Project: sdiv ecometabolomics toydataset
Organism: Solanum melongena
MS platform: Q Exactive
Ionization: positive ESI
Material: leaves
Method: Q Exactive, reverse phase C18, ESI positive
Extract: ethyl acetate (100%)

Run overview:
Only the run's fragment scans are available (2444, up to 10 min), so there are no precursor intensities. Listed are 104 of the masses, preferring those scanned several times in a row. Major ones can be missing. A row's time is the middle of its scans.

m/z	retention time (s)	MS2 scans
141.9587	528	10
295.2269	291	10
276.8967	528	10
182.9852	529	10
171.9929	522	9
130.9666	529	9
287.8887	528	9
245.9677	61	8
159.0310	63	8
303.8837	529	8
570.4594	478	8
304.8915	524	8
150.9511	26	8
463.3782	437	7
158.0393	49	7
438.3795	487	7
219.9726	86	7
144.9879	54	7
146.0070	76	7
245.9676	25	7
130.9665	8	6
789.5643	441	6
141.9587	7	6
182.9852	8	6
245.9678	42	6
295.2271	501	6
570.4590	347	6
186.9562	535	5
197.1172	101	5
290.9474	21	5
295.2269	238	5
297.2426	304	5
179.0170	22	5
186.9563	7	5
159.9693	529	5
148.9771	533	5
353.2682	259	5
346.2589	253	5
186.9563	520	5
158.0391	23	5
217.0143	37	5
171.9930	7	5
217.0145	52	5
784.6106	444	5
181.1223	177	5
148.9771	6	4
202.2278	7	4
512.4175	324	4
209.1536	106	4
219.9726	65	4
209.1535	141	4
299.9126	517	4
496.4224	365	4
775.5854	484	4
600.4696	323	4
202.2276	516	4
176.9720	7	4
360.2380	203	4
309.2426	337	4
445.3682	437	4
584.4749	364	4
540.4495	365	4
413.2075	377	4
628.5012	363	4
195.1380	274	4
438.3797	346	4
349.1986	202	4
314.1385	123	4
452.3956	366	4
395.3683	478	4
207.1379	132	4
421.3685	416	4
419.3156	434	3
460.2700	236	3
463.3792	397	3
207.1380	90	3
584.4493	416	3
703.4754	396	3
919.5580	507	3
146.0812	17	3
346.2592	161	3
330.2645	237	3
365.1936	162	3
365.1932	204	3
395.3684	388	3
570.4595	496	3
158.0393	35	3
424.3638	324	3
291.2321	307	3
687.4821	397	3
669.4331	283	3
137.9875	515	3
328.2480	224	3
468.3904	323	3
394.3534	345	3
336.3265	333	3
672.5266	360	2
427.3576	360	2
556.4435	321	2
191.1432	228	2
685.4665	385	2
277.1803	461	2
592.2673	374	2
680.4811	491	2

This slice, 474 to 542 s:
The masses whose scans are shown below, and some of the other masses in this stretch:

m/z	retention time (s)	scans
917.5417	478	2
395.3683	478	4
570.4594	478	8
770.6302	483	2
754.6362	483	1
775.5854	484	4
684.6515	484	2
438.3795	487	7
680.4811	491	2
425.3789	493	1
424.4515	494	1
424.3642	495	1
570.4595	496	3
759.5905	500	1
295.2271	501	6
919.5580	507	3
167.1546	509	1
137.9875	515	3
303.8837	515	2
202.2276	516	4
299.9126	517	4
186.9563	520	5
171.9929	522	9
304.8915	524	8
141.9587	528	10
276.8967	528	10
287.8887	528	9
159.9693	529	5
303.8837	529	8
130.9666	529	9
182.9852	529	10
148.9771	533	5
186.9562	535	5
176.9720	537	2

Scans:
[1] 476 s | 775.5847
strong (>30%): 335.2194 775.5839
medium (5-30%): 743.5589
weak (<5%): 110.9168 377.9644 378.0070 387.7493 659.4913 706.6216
Best ion formula, uncertain: C48H80NaO6+.
Peak formulas, by exact mass:
- 775.5839 = C48H80NaO6+ (precursor)
- 743.5589 = C47H76NaO5+
- 335.2194 = C18H32NaO4+

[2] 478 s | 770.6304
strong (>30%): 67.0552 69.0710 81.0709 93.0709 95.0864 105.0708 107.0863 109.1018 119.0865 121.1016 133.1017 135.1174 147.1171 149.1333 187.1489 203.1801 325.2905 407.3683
Ion C48H84NO6+, likely [M+NH4]+ of C48H80O6; structure open.
Peak formulas, by exact mass:
- 407.3683 = C30H47+
- 325.2905 = C24H37+
- 203.1801 = C15H23+
- 187.1489 = C14H19+
- 149.1333 = C11H17+
- 147.1171 = C11H15+
- 135.1174 = C10H15+
- 133.1017 = C10H13+
- 121.1016 = C9H13+
- 119.0865 = C9H11+
- 109.1018 = C8H13+
- 107.0863 = C8H11+
- 105.0708 = C8H9+
- 95.0864 = C7H11+
- 93.0709 = C7H9+
- 81.0709 = C6H9+
- 69.0710 = C5H9+
- 67.0552 = C5H7+

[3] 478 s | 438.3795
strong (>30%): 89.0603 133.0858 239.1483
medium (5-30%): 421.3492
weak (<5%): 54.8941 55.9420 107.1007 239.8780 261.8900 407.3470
Ion C23H52NO6+, likely [M+NH4]+ of C23H48O6; structure open. Class: Organooxygen compounds. A better scan would help confirm this.
Ranked candidates for C23H48O6 [M+NH4]+:
- 2-[2-[2-[2-(2-tridecoxyethoxy)ethoxy]ethoxy]ethoxy]ethanol, CCCCCCCCCCCCCOCCOCCOCCOCCOCCO: 0.17
- CCCCCCCCCCCC(C)OCCOCCOCCOCCOCCO (in silico): 0.09
- none of these: 0.74

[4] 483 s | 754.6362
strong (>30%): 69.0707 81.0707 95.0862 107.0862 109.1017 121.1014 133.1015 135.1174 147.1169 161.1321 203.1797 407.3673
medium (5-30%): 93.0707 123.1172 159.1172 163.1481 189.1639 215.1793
Candidate ion formulas, none certain: C48H84NO5+, score 0.47. By mass alone: 163.1481 C12H19+, 159.1172 C12H15+, 147.1169 C11H15+, 135.1174 C10H15+, 133.1015 C10H13+, 123.1172 C9H15+, 121.1014 C9H13+, 109.1017 C8H13+, 107.0862 C8H11+, 95.0862 C7H11+, 93.0707 C7H9+, 81.0707 C6H9+, 69.0707 C5H9+.

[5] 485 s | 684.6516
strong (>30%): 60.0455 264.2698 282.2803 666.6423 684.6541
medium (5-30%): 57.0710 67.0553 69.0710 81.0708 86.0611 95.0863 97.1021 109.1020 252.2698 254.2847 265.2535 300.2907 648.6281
Ion C42H86NO5+, likely [M+H]+ of C42H85NO5; structure open. Class: Sphingolipids.
Peak formulas, by exact mass:
- 684.6541 = C42H86NO5+ (precursor)
- 666.6423 = C42H84NO4+
- 300.2907 = C18H38NO2+
- 282.2803 = C18H36NO+
- 265.2535 = C18H33O+
- 264.2698 = C18H34N+
- 254.2847 = C17H36N+
- 252.2698 = C17H34N+
- 109.1020 = C8H13+
- 97.1021 = C7H13+
- 95.0863 = C7H11+
- 86.0611 = C4H8NO+
- 81.0708 = C6H9+
- 69.0710 = C5H9+
- 67.0553 = C5H7+
- 60.0455 = C2H6NO+
- 57.0710 = C4H9+

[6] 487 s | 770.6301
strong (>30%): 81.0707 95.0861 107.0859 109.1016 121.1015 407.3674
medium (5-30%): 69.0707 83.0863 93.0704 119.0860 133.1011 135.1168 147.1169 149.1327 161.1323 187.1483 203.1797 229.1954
Ion C48H84NO6+, likely [M+NH4]+ of C48H80O6; structure open.
Peak formulas, by exact mass:
- 407.3674 = C30H47+
- 229.1954 = C17H25+
- 203.1797 = C15H23+
- 187.1483 = C14H19+
- 161.1323 = C12H17+
- 149.1327 = C11H17+
- 147.1169 = C11H15+
- 135.1168 = C10H15+
- 133.1011 = C10H13+
- 121.1015 = C9H13+
- 119.0860 = C9H11+
- 109.1016 = C8H13+
- 107.0859 = C8H11+
- 95.0861 = C7H11+
- 93.0704 = C7H9+
- 83.0863 = C6H11+
- 81.0707 = C6H9+
- 69.0707 = C5H9+

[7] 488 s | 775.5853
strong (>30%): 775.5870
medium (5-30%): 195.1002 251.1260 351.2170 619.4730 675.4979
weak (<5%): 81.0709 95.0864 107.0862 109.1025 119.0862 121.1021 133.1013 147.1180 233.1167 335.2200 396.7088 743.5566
Appears at about the same time as scan 2, and the two masses fit one molecule, C48H80O6, as [M+NH4]+ there and [M+Na]+ here. The ion is then C48H80NaO6+.
Peak formulas, by exact mass:
- 775.5870 = C48H80NaO6+ (precursor)
- 675.4979 = C42H68NaO5+
- 335.2200 = C18H32NaO4+
- 251.1260 = C12H20NaO4+
- 233.1167 = C12H18NaO3+
- 195.1002 = C9H16NaO3+
- 147.1180 = C11H15+
- 133.1013 = C10H13+
- 121.1021 = C9H13+
- 119.0862 = C9H11+
- 109.1025 = C8H13+
- 107.0862 = C8H11+
- 95.0864 = C7H11+
- 81.0709 = C6H9+

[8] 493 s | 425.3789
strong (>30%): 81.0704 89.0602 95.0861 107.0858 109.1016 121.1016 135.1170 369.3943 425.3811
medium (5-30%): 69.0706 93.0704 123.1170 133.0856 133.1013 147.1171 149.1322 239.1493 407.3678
The ion is C30H49O+. Class: Prenol lipids.
Peak formulas, by exact mass:
- 425.3811 = C30H49O+ (precursor)
- 407.3678 = C30H47+
- 149.1322 = C11H17+
- 147.1171 = C11H15+
- 135.1170 = C10H15+
- 133.1013 = C10H13+
- 123.1170 = C9H15+
- 121.1016 = C9H13+
- 109.1016 = C8H13+
- 107.0858 = C8H11+
- 95.0861 = C7H11+
- 93.0704 = C7H9+
- 81.0704 = C6H9+
- 69.0706 = C5H9+

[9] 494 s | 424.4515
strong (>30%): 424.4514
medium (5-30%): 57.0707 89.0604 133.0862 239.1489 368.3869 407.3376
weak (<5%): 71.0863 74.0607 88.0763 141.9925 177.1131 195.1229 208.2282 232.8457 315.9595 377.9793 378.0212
By mass alone: 133.0862 C6H13O3+, 89.0604 C4H9O2+, 88.0763 C4H10NO+, 74.0607 C3H8NO+, 71.0863 C5H11+, 57.0707 C4H9+.

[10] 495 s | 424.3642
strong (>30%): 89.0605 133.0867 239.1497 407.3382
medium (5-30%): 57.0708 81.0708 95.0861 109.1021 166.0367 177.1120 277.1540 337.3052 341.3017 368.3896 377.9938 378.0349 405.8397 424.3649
[M+NH4]+ of C22H46O6: Laureth-5, CCCCCCCCCCCCOCCOCCOCCOCCOCCO, or an isomer much like it. Class: Organooxygen compounds.
Ranked candidates for C22H46O6 [M+NH4]+:
- Laureth-5, CCCCCCCCCCCCOCCOCCOCCOCCOCCO: 0.37
- CCCCCCCCCCC(C)OCCOCCOCCOCCOCCO: 0.04
- none of these: 0.59
Peak formulas, by exact mass:
- 424.3649 = C22H50NO6+ (precursor)
- 407.3382 = C22H47O6+
- 239.1497 = C10H23O6+
- 109.1021 = C8H13+
- 95.0861 = C7H11+
- 81.0708 = C6H9+
- 57.0708 = C4H9+

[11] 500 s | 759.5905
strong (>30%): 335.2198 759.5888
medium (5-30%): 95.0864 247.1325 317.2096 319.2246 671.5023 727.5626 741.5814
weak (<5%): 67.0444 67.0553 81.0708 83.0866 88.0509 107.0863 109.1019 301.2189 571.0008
Neutral losses: H2O to 741.5814. By mass alone: 109.1019 C8H13+, 95.0864 C7H11+, 81.0708 C6H9+.

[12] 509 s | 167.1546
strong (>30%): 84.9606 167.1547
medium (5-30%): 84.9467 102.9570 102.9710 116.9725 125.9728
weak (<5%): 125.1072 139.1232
Best ion formula, uncertain: C10H19N2+. This spectrum alone may not be enough to confirm it.

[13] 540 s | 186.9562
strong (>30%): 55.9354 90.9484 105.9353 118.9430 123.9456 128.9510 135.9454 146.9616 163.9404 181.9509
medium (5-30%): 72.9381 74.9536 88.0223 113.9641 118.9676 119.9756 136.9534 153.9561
Reads as inorganic or metal-containing ion.

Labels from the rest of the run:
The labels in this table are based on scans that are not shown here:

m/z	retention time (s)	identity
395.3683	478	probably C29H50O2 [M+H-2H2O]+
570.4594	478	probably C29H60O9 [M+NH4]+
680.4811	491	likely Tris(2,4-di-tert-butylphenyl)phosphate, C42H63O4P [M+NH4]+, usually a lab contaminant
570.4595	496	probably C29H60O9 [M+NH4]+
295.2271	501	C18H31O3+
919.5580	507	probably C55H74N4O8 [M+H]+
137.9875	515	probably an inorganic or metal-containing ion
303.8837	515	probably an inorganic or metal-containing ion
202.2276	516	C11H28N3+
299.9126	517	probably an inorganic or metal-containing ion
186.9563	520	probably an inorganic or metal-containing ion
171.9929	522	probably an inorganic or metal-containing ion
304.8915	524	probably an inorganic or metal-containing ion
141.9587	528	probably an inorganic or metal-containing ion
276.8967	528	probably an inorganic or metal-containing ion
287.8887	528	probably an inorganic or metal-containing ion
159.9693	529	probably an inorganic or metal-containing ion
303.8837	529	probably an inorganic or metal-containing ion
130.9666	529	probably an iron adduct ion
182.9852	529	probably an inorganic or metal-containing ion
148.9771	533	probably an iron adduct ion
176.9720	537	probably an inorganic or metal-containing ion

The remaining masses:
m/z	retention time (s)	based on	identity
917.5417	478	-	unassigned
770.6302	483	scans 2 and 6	probably C48H80O6 [M+NH4]+
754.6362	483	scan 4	unassigned
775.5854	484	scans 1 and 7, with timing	probably [M+Na]+ of the molecule that gives 770.6302 (C48H80O6)
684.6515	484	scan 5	probably C42H85NO5 [M+H]+
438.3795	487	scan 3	probably C23H48O6 [M+NH4]+
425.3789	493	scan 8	C30H49O+
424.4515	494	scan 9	unassigned
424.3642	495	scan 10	Laureth-5 or an isomer, C22H46O6 [M+NH4]+, usually a lab contaminant
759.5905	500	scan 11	unassigned
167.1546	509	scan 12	tentatively C10H19N2+
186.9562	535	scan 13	probably an inorganic or metal-containing ion

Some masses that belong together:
- At 483 s, 2 masses probably come from one molecule, C48H80O6: 770.6302 [M+NH4]+ and 775.5854 [M+Na]+.